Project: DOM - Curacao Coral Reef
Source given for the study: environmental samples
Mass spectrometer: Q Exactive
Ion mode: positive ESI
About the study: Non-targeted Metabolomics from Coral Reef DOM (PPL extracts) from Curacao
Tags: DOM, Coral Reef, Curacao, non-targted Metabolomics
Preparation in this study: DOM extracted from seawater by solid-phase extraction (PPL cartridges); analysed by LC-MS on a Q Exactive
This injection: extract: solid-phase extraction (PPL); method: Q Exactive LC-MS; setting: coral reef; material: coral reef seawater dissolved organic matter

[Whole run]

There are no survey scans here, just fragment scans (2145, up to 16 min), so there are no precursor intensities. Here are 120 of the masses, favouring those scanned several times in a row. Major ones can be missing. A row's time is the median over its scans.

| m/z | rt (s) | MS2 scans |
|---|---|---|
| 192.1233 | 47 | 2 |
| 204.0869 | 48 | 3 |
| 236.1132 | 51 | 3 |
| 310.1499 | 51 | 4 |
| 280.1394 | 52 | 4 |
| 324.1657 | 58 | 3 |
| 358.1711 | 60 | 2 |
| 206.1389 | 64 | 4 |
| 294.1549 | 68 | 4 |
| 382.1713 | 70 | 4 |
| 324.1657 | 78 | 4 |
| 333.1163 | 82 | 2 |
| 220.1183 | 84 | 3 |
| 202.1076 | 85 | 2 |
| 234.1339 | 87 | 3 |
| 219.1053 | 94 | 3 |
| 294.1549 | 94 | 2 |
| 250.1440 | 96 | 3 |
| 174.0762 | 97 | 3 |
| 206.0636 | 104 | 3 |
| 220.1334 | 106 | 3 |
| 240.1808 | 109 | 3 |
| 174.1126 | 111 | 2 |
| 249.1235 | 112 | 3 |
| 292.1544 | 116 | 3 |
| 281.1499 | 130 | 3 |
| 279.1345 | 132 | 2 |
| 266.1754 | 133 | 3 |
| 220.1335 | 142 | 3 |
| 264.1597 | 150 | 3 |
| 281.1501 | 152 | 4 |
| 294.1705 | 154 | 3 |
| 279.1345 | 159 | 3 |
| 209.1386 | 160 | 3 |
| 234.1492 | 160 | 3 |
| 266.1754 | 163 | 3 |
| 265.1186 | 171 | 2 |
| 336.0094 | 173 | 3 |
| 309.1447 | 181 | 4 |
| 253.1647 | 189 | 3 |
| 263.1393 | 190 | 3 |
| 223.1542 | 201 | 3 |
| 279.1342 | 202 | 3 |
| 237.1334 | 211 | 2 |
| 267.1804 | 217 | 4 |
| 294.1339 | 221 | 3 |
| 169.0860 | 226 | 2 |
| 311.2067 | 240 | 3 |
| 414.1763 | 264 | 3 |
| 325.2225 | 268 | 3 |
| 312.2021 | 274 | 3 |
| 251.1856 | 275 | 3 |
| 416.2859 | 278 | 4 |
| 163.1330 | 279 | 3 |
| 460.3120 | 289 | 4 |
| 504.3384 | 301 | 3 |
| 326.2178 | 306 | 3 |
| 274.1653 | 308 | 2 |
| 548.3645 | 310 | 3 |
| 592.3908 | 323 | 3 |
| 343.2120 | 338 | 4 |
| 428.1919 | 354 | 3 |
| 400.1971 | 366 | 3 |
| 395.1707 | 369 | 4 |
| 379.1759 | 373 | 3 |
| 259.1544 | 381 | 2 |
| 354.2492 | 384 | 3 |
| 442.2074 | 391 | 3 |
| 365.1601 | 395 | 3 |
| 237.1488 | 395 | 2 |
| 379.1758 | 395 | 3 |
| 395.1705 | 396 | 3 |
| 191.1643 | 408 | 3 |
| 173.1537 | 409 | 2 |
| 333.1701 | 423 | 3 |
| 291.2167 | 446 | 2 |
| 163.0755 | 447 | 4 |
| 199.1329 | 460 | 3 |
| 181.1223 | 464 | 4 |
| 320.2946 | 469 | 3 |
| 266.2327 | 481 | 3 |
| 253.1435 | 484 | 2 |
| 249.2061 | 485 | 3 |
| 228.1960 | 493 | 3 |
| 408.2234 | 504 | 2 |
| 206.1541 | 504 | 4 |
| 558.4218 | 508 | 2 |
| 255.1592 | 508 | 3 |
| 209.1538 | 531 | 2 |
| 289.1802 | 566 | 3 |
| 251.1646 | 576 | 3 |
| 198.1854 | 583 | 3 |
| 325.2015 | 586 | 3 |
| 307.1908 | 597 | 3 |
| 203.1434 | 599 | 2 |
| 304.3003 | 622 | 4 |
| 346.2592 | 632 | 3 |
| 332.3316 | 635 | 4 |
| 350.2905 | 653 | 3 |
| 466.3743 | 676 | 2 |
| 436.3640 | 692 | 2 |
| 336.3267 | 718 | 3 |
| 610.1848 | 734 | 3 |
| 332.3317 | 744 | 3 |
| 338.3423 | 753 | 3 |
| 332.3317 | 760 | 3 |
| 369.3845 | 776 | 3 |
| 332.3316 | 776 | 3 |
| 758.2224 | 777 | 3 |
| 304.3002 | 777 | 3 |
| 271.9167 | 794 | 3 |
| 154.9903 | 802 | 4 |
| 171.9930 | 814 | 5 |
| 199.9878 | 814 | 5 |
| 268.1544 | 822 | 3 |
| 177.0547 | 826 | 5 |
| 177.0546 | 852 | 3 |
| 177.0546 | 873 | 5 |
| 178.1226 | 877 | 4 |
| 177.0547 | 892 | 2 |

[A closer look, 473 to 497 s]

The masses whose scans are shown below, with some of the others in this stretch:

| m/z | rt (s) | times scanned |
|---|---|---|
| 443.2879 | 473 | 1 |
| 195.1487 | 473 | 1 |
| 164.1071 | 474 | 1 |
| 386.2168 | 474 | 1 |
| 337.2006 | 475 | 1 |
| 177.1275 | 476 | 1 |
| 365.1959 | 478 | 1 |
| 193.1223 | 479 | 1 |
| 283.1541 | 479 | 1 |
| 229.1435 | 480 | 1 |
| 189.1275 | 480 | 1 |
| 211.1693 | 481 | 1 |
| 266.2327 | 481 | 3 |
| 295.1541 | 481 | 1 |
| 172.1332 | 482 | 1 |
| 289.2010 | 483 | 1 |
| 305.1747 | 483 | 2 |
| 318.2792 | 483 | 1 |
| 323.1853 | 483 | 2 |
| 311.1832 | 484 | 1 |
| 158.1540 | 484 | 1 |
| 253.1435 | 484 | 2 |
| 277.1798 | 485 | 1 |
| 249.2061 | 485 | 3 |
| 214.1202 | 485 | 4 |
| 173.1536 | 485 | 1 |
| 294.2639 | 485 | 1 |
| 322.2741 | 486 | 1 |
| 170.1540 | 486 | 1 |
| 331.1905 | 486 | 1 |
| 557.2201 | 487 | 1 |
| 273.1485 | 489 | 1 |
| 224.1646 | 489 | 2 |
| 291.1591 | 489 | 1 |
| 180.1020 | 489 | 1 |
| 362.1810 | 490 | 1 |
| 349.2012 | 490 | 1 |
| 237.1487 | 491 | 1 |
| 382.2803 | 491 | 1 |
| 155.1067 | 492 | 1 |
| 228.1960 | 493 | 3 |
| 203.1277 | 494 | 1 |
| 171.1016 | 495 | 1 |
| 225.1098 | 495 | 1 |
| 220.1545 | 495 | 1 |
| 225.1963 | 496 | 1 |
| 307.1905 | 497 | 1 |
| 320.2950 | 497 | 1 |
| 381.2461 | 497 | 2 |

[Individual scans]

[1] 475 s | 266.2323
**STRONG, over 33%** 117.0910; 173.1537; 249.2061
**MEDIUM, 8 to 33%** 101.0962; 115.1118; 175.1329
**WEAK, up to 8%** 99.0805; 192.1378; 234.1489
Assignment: [M+NH4]+ of C13H28O4; best candidate, uncertain: Tri(propylene glycol) butyl ether, CCCCOCC(C)OCC(C)OCC(C)O.
Fragment ions:
m/z 99.0805 C6H11O+
m/z 101.0962 C6H13O+
m/z 115.1118 C7H15O+
m/z 117.0910 C6H13O2+
m/z 173.1537 C10H21O2+
m/z 249.2061 C13H29O4+ (NH3 lost)
Chance of each structure for C13H28O4 [M+NH4]+:
Tri(propylene glycol) butyl ether, CCCCOCC(C)OCC(C)OCC(C)O (68%)
3-[3-(3-butoxypropoxy)propoxy]propan-1-ol, CCCCOCCCOCCCOCCCO (8%)
not listed (24%)

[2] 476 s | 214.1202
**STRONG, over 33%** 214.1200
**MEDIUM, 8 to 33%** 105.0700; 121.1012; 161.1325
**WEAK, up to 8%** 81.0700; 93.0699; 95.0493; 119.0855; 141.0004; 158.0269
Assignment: Best ion formula, uncertain: C12H17NNaO+.
Fragment ions:
m/z 81.0700 C6H9+ (C6H8NNaO lost)
m/z 93.0699 C7H9+ (C5H8NNaO lost)
m/z 95.0493 C6H7O+ (C6H10NNa lost)
m/z 105.0700 C8H9+ (C4H8NNaO lost)
m/z 119.0855 C9H11+ (C3H6NNaO lost)
m/z 121.1012 C9H13+ (C3H4NNaO lost)
m/z 161.1325 C12H17+ (NNaO lost)
m/z 214.1200 C12H17NNaO+ precursor

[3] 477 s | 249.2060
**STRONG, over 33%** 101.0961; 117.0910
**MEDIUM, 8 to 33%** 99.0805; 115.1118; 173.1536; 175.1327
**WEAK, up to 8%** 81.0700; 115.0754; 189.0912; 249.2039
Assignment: Appears at about the same time as scan 1, and the two masses fit one molecule, C13H28O4, as [M+NH4]+ there and [M+H]+ here. So this ion is probably C13H29O4+.
Fragment ions:
m/z 81.0700 C6H9+
m/z 99.0805 C6H11O+
m/z 101.0961 C6H13O+ (C7H16O3 lost)
m/z 115.0754 C6H11O2+
m/z 115.1118 C7H15O+ (C6H14O3 lost)
m/z 117.0910 C6H13O2+ (C7H16O2 lost)
m/z 173.1536 C10H21O2+ (C3H8O2 lost)
m/z 175.1327 C9H19O3+ (C4H10O lost)
m/z 249.2039 C13H29O4+ precursor

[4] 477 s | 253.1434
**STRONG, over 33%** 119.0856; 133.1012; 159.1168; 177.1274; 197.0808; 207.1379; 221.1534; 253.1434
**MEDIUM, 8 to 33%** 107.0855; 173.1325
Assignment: Ion C14H21O4+, likely [M+H]+ of C14H20O4; structure open.
Fragment ions:
m/z 107.0855 C8H11+ (C6H10O4 lost)
m/z 119.0856 C9H11+ (C5H10O4 lost)
m/z 133.1012 C10H13+ (C4H8O4 lost)
m/z 159.1168 C12H15+ (C2H6O4 lost)
m/z 173.1325 C13H17+ (CH4O4 lost)
m/z 177.1274 C12H17O+ (C2H4O3 lost)
m/z 197.0808 C10H13O4+ (C4H8 lost)
m/z 207.1379 C13H19O2+ (CH2O2 lost)
m/z 253.1434 C14H21O4+ precursor

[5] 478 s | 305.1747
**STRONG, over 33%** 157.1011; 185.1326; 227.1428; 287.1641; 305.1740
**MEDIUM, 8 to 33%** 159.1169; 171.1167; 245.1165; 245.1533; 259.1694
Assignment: Composition C18H25O4+; not identified further.
Fragment ions:
m/z 157.1011 C12H13+ (C6H12O4 lost)
m/z 159.1169 C12H15+ (C6H10O4 lost)
m/z 171.1167 C13H15+ (C5H10O4 lost)
m/z 185.1326 C14H17+ (C4H8O4 lost)
m/z 227.1428 C16H19O+ (C2H6O3 lost)
m/z 245.1165 C15H17O3+ (C3H8O lost)
m/z 245.1533 C16H21O2+ (C2H4O2 lost)
m/z 259.1694 C17H23O2+ (CH2O2 lost)
m/z 287.1641 C18H23O3+ (H2O lost)
m/z 305.1740 C18H25O4+ precursor

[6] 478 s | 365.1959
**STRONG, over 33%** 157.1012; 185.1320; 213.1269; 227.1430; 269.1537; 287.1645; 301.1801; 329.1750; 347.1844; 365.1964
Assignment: Ion C20H29O6+, likely [M+H]+ of C20H28O6; structure open.
Fragment ions:
m/z 157.1012 C12H13+
m/z 185.1320 C14H17+ (C6H12O6 lost)
m/z 213.1269 C15H17O+ (C5H12O5 lost)
m/z 227.1430 C16H19O+ (C4H10O5 lost)
m/z 269.1537 C18H21O2+
m/z 287.1645 C18H23O3+ (C2H6O3 lost)
m/z 301.1801 C19H25O3+ (CH2O2 + H2O lost)
m/z 329.1750 C20H25O4+ (2 H2O lost)
m/z 347.1844 C20H27O5+ (H2O lost)
m/z 365.1964 C20H29O6+ precursor

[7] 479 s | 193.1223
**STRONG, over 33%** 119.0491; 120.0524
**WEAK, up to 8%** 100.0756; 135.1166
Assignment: Composition C12H17O2+; not identified further.

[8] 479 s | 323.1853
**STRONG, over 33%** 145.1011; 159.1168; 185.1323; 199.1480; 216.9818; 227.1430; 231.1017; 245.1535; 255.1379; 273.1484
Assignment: Ion C18H27O5+, likely [M+H]+ of C18H26O5; structure open.
Fragment ions:
m/z 145.1011 C11H13+ (C7H14O5 lost)
m/z 159.1168 C12H15+ (C6H12O5 lost)
m/z 185.1323 C14H17+ (C4H10O5 lost)
m/z 199.1480 C15H19+ (C3H8O5 lost)
m/z 227.1430 C16H19O+
m/z 245.1535 C16H21O2+ (C2H6O3 lost)
m/z 255.1379 C17H19O2+
m/z 273.1484 C17H21O3+

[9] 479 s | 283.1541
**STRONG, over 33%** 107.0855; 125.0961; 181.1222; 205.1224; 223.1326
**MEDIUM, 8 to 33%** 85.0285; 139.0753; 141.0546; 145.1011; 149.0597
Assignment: Ion C15H23O5+, likely [M+H]+ of C15H22O5; structure open.
Fragment ions:
m/z 85.0285 C4H5O2+ (C11H18O3 lost)
m/z 107.0855 C8H11+ (C7H12O5 lost)
m/z 125.0961 C8H13O+ (C7H10O4 lost)
m/z 139.0753 C8H11O2+ (C7H12O3 lost)
m/z 141.0546 C7H9O3+ (C8H14O2 lost)
m/z 145.1011 C11H13+ (C4H10O5 lost)
m/z 149.0597 C9H9O2+ (C6H14O3 lost)
m/z 181.1222 C11H17O2+ (C4H6O3 lost)
m/z 205.1224 C13H17O2+ (C2H6O3 lost)
m/z 223.1326 C13H19O3+ (C2H4O2 lost)

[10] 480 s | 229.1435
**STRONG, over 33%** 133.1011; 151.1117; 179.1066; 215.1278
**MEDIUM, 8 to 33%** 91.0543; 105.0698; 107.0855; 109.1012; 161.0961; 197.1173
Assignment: Ion C12H21O4+, likely [M+H]+ of C12H20O4; structure open.
Fragment ions:
m/z 91.0543 C7H7+
m/z 105.0698 C8H9+
m/z 107.0855 C8H11+ (C4H10O4 lost)
m/z 109.1012 C8H13+ (C4H8O4 lost)
m/z 133.1011 C10H13+
m/z 151.1117 C10H15O+ (C2H6O3 lost)
m/z 161.0961 C11H13O+
m/z 179.1066 C11H15O2+
m/z 197.1173 C11H17O3+ (CH4O lost)
m/z 215.1278 C11H19O4+ (CH2 lost)

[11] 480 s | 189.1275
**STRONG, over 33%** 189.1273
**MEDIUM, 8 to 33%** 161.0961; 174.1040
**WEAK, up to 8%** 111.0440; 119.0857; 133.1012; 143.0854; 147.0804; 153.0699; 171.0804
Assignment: Composition C13H17O+; not identified further.
Fragment ions:
m/z 119.0857 C9H11+ (C4H6O lost)
m/z 133.1012 C10H13+ (C3H4O lost)
m/z 143.0854 C11H11+ (C2H6O lost)
m/z 147.0804 C10H11O+ (C3H6 lost)
m/z 161.0961 C11H13O+ (C2H4 lost)
m/z 174.1040 C12H14O+•
m/z 189.1273 C13H17O+ precursor

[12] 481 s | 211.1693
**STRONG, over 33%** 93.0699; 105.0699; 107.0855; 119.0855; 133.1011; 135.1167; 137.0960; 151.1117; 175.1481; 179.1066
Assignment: Ion C13H23O2+, likely [M+H]+ of C13H22O2; structure open.
Fragment ions:
m/z 93.0699 C7H9+ (C6H14O2 lost)
m/z 105.0699 C8H9+
m/z 107.0855 C8H11+ (C5H12O2 lost)
m/z 133.1011 C10H13+
m/z 135.1167 C10H15+ (C3H8O2 lost)
m/z 137.0960 C9H13O+ (C4H10O lost)
m/z 151.1117 C10H15O+ (C3H8O lost)
m/z 175.1481 C13H19+ (2 H2O lost)

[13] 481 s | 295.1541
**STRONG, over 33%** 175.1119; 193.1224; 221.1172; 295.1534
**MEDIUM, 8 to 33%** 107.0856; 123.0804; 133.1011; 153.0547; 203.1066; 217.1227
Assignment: Composition C16H23O5+; not identified further.
Fragment ions:
m/z 107.0856 C8H11+ (C8H12O5 lost)
m/z 123.0804 C8H11O+ (C8H12O4 lost)
m/z 133.1011 C10H13+ (C6H10O5 lost)
m/z 153.0547 C8H9O3+ (C8H14O2 lost)
m/z 175.1119 C12H15O+ (C4H8O4 lost)
m/z 193.1224 C12H17O2+ (C4H6O3 lost)
m/z 203.1066 C13H15O2+ (C3H8O3 lost)
m/z 217.1227 C14H17O2+ (C2H6O3 lost)
m/z 221.1172 C13H17O3+ (C3H6O2 lost)
m/z 295.1534 C16H23O5+ precursor

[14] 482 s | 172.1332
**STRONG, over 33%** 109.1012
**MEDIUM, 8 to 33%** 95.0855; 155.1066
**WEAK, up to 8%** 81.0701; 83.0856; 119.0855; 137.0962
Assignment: Composition C9H18NO2+; not identified further.
Fragment ions:
m/z 81.0701 C6H9+ (C3H9NO2 lost)
m/z 83.0856 C6H11+ (C3H7NO2 lost)
m/z 95.0855 C7H11+ (C2H7NO2 lost)
m/z 109.1012 C8H13+ (CH5NO2 lost)
m/z 119.0855 C9H11+ (2 H2O + NH3 lost)
m/z 137.0962 C9H13O+ (H2O + NH3 lost)
m/z 155.1066 C9H15O2+ (NH3 lost)

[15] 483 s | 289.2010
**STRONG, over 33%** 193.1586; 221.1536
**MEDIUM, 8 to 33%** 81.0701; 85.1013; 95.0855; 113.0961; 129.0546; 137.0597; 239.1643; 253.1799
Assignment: Ion C15H29O5+, likely [M+H]+ of C15H28O5; structure open.
Fragment ions:
m/z 81.0701 C6H9+
m/z 85.1013 C6H13+
m/z 95.0855 C7H11+ (C8H18O5 lost)
m/z 113.0961 C7H13O+ (C8H16O4 lost)
m/z 129.0546 C6H9O3+ (C9H20O2 lost)
m/z 137.0597 C8H9O2+
m/z 193.1586 C13H21O+
m/z 221.1536 C14H21O2+
m/z 239.1643 C14H23O3+
m/z 253.1799 C15H25O3+ (2 H2O lost)

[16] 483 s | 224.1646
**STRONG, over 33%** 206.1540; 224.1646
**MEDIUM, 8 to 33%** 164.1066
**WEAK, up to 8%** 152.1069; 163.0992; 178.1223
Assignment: Ion C13H22NO2+, likely [M+H]+ of C13H21NO2; structure open.
Fragment ions:
m/z 152.1069 C9H14NO+ (C4H8O lost)
m/z 164.1066 C10H14NO+ (C3H8O lost)
m/z 178.1223 C11H16NO+ (C2H6O lost)
m/z 206.1540 C13H20NO+ (H2O lost)
m/z 224.1646 C13H22NO2+ precursor

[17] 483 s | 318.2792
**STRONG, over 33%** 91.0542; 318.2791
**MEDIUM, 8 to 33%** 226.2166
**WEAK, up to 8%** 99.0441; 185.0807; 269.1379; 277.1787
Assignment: Ion C21H36NO+, likely [M]+ of C21H36NO; structure open.
Fragment ions:
m/z 91.0542 C7H7+
m/z 226.2166 C14H28NO+ (C7H8 lost)
m/z 318.2791 C21H36NO+ precursor
Chance of each structure for C21H36NO [M]+:
CC(=O)CCCCCCCCCC[N+](C)(C)Cc1ccccc1 (in silico) (18%)
not listed (82%)

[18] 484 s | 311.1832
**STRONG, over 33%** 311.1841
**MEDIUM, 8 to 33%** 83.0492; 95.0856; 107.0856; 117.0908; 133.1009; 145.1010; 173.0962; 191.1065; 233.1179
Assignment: Appears at about the same time as scan 15, and the two masses fit one molecule, C15H28O5, as [M+H]+ there and [M+Na]+ here. The ion is then C15H28NaO5+.
Fragment ions:
m/z 83.0492 C5H7O+
m/z 95.0856 C7H11+
m/z 107.0856 C8H11+
m/z 117.0908 C6H13O2+ (C9H15NaO3 lost)
m/z 133.1009 C10H13+
m/z 145.1010 C11H13+
m/z 173.0962 C12H13O+
m/z 191.1065 C12H15O2+
m/z 311.1841 C15H28NaO5+ precursor

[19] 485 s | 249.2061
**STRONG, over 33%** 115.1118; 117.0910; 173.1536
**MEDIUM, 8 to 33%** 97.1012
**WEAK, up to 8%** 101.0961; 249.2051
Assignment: Comes out with scan 1, and together they fit one molecule, C13H28O4, as [M+NH4]+ there and [M+H]+ here. So this ion is probably C13H29O4+.
Fragment ions:
m/z 97.1012 C7H13+
m/z 101.0961 C6H13O+ (C7H16O3 lost)
m/z 115.1118 C7H15O+ (C6H14O3 lost)
m/z 117.0910 C6H13O2+ (C7H16O2 lost)
m/z 173.1536 C10H21O2+ (C3H8O2 lost)
m/z 249.2051 C13H29O4+ precursor

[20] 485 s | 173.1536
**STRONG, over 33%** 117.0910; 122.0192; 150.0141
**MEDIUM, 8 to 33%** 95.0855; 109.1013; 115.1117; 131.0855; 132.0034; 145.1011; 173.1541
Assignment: Ion C10H21O2+, likely [M+H]+ of C10H20O2; structure open.

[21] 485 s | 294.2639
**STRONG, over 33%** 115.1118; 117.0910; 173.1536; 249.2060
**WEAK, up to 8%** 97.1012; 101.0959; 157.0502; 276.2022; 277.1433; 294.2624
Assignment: Ion C15H36NO4+, likely [M+NH4]+ of C15H32O4; structure open.
Fragment ions:
m/z 97.1012 C7H13+
m/z 101.0959 C6H13O+
m/z 115.1118 C7H15O+
m/z 117.0910 C6H13O2+
m/z 249.2060 C13H29O4+ (C2H7N lost)
m/z 294.2624 C15H36NO4+ precursor
Chance of each structure for C15H32O4 [M+NH4]+:
1-[2-[2-(2-ethoxypropoxy)propoxy]propoxy]butane, CCCCOCC(C)OCC(C)OCC(C)OCC (11%)
not listed (89%)

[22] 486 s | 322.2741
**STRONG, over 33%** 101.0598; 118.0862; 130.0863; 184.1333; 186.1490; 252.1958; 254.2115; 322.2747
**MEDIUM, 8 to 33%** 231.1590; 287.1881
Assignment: Ion C20H36NO2+, likely [M+H]+ of C20H35NO2; structure open.
Fragment ions:
m/z 101.0598 C5H9O2+
m/z 118.0862 C5H12NO2+
m/z 130.0863 C6H12NO2+ (C14H24 lost)
m/z 184.1333 C10H18NO2+ (C10H18 lost)
m/z 186.1490 C10H20NO2+ (C10H16 lost)
m/z 252.1958 C15H26NO2+ (C5H10 lost)
m/z 254.2115 C15H28NO2+ (C5H8 lost)
m/z 322.2747 C20H36NO2+ precursor

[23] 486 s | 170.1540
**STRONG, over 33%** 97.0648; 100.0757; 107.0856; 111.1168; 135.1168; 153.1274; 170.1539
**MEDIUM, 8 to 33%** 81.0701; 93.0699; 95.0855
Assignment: Composition C10H20NO+; not identified further.
Fragment ions:
m/z 81.0701 C6H9+ (C4H11NO lost)
m/z 93.0699 C7H9+
m/z 95.0855 C7H11+ (C3H9NO lost)
m/z 97.0648 C6H9O+ (C4H11N lost)
m/z 100.0757 C5H10NO+ (C5H10 lost)
m/z 107.0856 C8H11+
m/z 111.1168 C8H15+ (C2H5NO lost)
m/z 135.1168 C10H15+ (H2O + NH3 lost)
m/z 153.1274 C10H17O+ (NH3 lost)
m/z 170.1539 C10H20NO+ precursor

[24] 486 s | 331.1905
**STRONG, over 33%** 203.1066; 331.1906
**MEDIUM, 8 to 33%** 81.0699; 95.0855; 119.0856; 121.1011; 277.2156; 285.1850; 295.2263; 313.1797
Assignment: [M+H]+ of C20H26O4; best candidate, uncertain: 15-Hydroxy-7-oxodehydroabietic acid, CC(C)(O)c1ccc2c(c1)C(=O)CC1C(C)(C(=O)O)CCCC21C.
Fragment ions:
m/z 81.0699 C6H9+
m/z 95.0855 C7H11+
m/z 119.0856 C9H11+
m/z 121.1011 C9H13+
m/z 203.1066 C13H15O2+ (C7H12O2 lost)
m/z 285.1850 C19H25O2+ (CH2O2 lost)
m/z 313.1797 C20H25O3+ (H2O lost)
m/z 331.1906 C20H27O4+ precursor
Chance of each structure for C20H26O4 [M+H]+:
15-Hydroxy-7-oxodehydroabietic acid, CC(C)(O)c1ccc2c(c1)C(=O)CC1C(C)(C(=O)O)CCCC21C (51%)
CCc1c(C(=O)O)ccc2c1CCC1C(C)(C(=O)O)CCCC21C (3%)
not listed (46%)

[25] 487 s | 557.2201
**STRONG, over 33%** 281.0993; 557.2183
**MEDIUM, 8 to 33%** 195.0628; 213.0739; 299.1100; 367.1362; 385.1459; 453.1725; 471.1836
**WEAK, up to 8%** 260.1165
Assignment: [M+Na]+ of C24H38O13; best candidate, uncertain: CC(O)CC(=O)OC(C)CC(=O)OC(C)CC(=O)OC(C)CC(=O)OC(C)CC(=O)OC(C)CC(=O)O. Class: Carboxylic acids and derivatives.
Fragment ions:
m/z 195.0628 C8H12NaO4+
m/z 213.0739 C8H14NaO5+
m/z 281.0993 C12H18NaO6+
m/z 299.1100 C12H20NaO7+
m/z 367.1362 C16H24NaO8+ (C8H14O5 lost)
m/z 385.1459 C16H26NaO9+ (C8H12O4 lost)
m/z 453.1725 C20H30NaO10+ (C4H8O3 lost)
m/z 471.1836 C20H32NaO11+ (C4H6O2 lost)
m/z 557.2183 C24H38NaO13+ precursor
Chance of each structure for C24H38O13 [M+Na]+:
CC(O)CC(=O)OC(C)CC(=O)OC(C)CC(=O)OC(C)CC(=O)OC(C)CC(=O)OC(C)CC(=O)O (52%)
not listed (48%)

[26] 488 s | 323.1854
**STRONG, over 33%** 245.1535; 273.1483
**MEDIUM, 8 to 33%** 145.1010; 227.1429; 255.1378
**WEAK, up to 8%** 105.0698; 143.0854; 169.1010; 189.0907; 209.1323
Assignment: Composition C18H27O5+; not identified further.
Fragment ions:
m/z 105.0698 C8H9+
m/z 143.0854 C11H11+ (C7H16O5 lost)
m/z 145.1010 C11H13+ (C7H14O5 lost)
m/z 169.1010 C13H13+
m/z 189.0907 C12H13O2+ (C6H14O3 lost)
m/z 209.1323 C16H17+
m/z 227.1429 C16H19O+
m/z 245.1535 C16H21O2+ (C2H6O3 lost)
m/z 255.1378 C17H19O2+
m/z 273.1483 C17H21O3+

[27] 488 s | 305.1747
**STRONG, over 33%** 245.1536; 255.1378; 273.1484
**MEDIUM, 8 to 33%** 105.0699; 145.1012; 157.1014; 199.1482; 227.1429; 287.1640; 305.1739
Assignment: Composition C18H25O4+; not identified further.
Fragment ions:
m/z 105.0699 C8H9+
m/z 145.1012 C11H13+ (C7H12O4 lost)
m/z 157.1014 C12H13+ (C6H12O4 lost)
m/z 199.1482 C15H19+ (C3H6O4 lost)
m/z 227.1429 C16H19O+ (C2H6O3 lost)
m/z 245.1536 C16H21O2+ (C2H4O2 lost)
m/z 255.1378 C17H19O2+
m/z 273.1484 C17H21O3+ (CH4O lost)
m/z 287.1640 C18H23O3+ (H2O lost)
m/z 305.1739 C18H25O4+ precursor

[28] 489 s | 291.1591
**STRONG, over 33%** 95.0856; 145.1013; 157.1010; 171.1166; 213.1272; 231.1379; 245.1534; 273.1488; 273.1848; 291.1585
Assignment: Composition C17H23O4+; not identified further.
Fragment ions:
m/z 95.0856 C7H11+ (C10H12O4 lost)
m/z 145.1013 C11H13+ (C6H10O4 lost)
m/z 157.1010 C12H13+ (C5H10O4 lost)
m/z 171.1166 C13H15+ (C4H8O4 lost)
m/z 213.1272 C15H17O+ (C2H6O3 lost)
m/z 231.1379 C15H19O2+ (C2H4O2 lost)
m/z 245.1534 C16H21O2+ (CH2O2 lost)
m/z 273.1488 C17H21O3+ (H2O lost)
m/z 291.1585 C17H23O4+ precursor

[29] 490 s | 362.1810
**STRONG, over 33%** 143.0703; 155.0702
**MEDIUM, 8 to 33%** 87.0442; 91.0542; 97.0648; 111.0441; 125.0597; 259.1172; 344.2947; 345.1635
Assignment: Ion C16H28NO8+, likely [M+NH4]+ of C16H24O8; structure open. This scan alone may not settle the call.
Fragment ions:
m/z 87.0442 C4H7O2+
m/z 91.0542 C7H7+
m/z 97.0648 C6H9O+
m/z 111.0441 C6H7O2+
m/z 125.0597 C7H9O2+
m/z 143.0703 C7H11O3+
m/z 155.0702 C8H11O3+
m/z 259.1172 C12H19O6+ (C4H9NO2 lost)
Chance of each structure for C16H24O8 [M+NH4]+:
CC1CC(=O)OC(C)CC(=O)OC(C)CC(=O)OC(C)CC(=O)O1 (15%)
not listed (85%)

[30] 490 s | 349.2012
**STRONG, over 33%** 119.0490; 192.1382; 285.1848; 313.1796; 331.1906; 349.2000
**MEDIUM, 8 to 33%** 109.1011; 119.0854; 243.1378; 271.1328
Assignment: Ion C20H29O5+, likely [M+H]+ of C20H28O5; structure open.
Fragment ions:
m/z 109.1011 C8H13+
m/z 119.0490 C8H7O+
m/z 119.0854 C9H11+
m/z 243.1378 C16H19O2+ (C4H10O3 lost)
m/z 271.1328 C17H19O3+
m/z 285.1848 C19H25O2+ (CH2O2 + H2O lost)
m/z 313.1796 C20H25O3+ (2 H2O lost)
m/z 331.1906 C20H27O4+ (H2O lost)
m/z 349.2000 C20H29O5+ precursor

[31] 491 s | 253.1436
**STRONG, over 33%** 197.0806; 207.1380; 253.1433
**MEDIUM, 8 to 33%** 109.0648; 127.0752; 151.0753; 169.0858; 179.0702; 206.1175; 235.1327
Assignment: Ion C14H21O4+, likely [M+H]+ of C14H20O4; structure open.
Fragment ions:
m/z 109.0648 C7H9O+ (C7H12O3 lost)
m/z 127.0752 C7H11O2+ (C7H10O2 lost)
m/z 151.0753 C9H11O2+ (C5H10O2 lost)
m/z 169.0858 C9H13O3+ (C5H8O lost)
m/z 179.0702 C10H11O3+ (C4H10O lost)
m/z 197.0806 C10H13O4+ (C4H8 lost)
m/z 207.1380 C13H19O2+ (CH2O2 lost)
m/z 235.1327 C14H19O3+ (H2O lost)
m/z 253.1433 C14H21O4+ precursor

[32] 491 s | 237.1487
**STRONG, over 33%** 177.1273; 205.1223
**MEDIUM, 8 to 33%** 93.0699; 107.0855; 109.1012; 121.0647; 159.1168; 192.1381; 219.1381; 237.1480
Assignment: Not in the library, but it fragments like Methyl jasmonate (CCC=CCC1C(=O)CCC1CC(=O)OC) offset by +12.0000 = +C. Likely C14H20O3, observed as [M+H]+. Treat the relationship as a lead only.
Fragment ions:
m/z 93.0699 C7H9+ (C7H12O3 lost)
m/z 107.0855 C8H11+ (C6H10O3 lost)
m/z 109.1012 C8H13+ (C6H8O3 lost)
m/z 121.0647 C8H9O+ (C6H12O2 lost)
m/z 159.1168 C12H15+ (C2H6O3 lost)
m/z 177.1273 C12H17O+ (C2H4O2 lost)
m/z 205.1223 C13H17O2+ (CH4O lost)
m/z 219.1381 C14H19O2+ (H2O lost)
m/z 237.1480 C14H21O3+ precursor

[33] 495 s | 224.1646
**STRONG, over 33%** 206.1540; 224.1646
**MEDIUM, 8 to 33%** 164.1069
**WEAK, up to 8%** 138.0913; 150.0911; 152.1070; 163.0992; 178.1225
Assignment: Ion C13H22NO2+, likely [M+H]+ of C13H21NO2; structure open.
Fragment ions:
m/z 138.0913 C8H12NO+ (C5H10O lost)
m/z 150.0911 C9H12NO+ (C4H10O lost)
m/z 152.1070 C9H14NO+ (C4H8O lost)
m/z 164.1069 C10H14NO+ (C3H8O lost)
m/z 178.1225 C11H16NO+ (C2H6O lost)
m/z 206.1540 C13H20NO+ (H2O lost)
m/z 224.1646 C13H22NO2+ precursor

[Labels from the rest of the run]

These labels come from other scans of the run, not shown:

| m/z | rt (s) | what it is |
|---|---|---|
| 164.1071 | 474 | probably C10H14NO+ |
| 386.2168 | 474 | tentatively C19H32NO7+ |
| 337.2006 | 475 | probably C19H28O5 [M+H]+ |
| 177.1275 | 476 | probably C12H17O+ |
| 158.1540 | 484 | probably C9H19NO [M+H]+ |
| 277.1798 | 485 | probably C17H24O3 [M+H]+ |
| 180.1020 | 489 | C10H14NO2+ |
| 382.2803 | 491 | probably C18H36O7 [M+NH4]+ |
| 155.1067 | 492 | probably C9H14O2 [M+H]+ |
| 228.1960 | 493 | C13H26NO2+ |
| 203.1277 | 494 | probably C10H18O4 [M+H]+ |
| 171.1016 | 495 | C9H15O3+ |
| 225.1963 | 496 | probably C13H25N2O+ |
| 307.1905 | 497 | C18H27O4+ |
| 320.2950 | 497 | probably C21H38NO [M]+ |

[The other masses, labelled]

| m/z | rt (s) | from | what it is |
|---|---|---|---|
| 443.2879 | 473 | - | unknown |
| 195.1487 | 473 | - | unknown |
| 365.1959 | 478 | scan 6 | probably C20H28O6 [M+H]+ |
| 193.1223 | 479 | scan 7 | probably C12H17O2+ |
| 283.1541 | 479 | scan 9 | probably C15H22O5 [M+H]+ |
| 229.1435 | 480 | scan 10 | probably C12H20O4 [M+H]+ |
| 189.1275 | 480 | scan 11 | C13H17O+ |
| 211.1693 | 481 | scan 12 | probably C13H22O2 [M+H]+ |
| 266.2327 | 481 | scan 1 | tentatively Tri(propylene glycol) butyl ether, C13H28O4 [M+NH4]+, usually a lab contaminant |
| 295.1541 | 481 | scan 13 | C16H23O5+ |
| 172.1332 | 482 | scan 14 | C9H18NO2+ |
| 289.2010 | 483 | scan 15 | probably C15H28O5 [M+H]+ |
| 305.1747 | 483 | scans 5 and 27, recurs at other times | C18H25O4+ (perhaps background, or a peak's tail) |
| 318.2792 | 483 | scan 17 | probably C21H36NO [M]+ |
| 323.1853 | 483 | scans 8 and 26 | probably C18H26O5 [M+H]+ |
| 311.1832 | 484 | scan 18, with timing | probably [M+Na]+ of the molecule that gives 289.2010 (C15H28O5) |
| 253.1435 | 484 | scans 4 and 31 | probably C14H20O4 [M+H]+ |
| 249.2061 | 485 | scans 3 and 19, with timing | probably [M+H]+ of the molecule that gives 266.2327 (tentatively Tri(propylene glycol) butyl ether), usually a lab contaminant |
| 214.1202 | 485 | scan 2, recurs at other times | tentatively C12H17NNaO+ (perhaps background, or a peak's tail) |
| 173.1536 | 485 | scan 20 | probably C10H20O2 [M+H]+ |
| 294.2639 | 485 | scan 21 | probably C15H32O4 [M+NH4]+ |
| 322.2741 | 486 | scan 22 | probably C20H35NO2 [M+H]+ |
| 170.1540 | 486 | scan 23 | C10H20NO+ |
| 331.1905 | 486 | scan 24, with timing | tentatively 15-Hydroxy-7-oxodehydroabietic acid, C20H26O4 [M+H]+, though it may just be [M+H-H2O]+ of the molecule that gives 349.2012 (C20H28O5) |
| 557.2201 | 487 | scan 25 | tentatively CC(O)CC(=O)OC(C)CC(=O)OC(C)CC(=O)OC(C)CC(=O)OC(C)CC(=O)OC(C)CC(=O)O, C24H38O13 [M+Na]+, usually a lab contaminant |
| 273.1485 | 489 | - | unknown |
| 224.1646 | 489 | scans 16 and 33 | probably C13H21NO2 [M+H]+ |
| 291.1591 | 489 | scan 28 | C17H23O4+ |
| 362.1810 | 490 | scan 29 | probably C16H24O8 [M+NH4]+ |
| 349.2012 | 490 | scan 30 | probably C20H28O5 [M+H]+ |
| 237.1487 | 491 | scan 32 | probably C14H20O3 [M+H]+ |
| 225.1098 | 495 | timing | probably [M+Na]+ of the molecule that gives 203.1277 (C10H18O4) |
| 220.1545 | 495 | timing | probably [M+NH4]+ of the molecule that gives 203.1277 (C10H18O4) |
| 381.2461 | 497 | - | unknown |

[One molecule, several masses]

- At 481 s, 2 masses probably come from one molecule, tentatively Tri(propylene glycol) butyl ether (C13H28O4), usually a lab contaminant: 266.2327 [M+NH4]+ and 249.2061 [M+H]+.
- At 483 s, 2 masses probably come from one molecule, C15H28O5: 289.2010 [M+H]+ and 311.1832 [M+Na]+.
- At 494 s, 3 masses probably come from one molecule, C10H18O4: 203.1277 [M+H]+, 225.1098 [M+Na]+ and 220.1545 [M+NH4]+.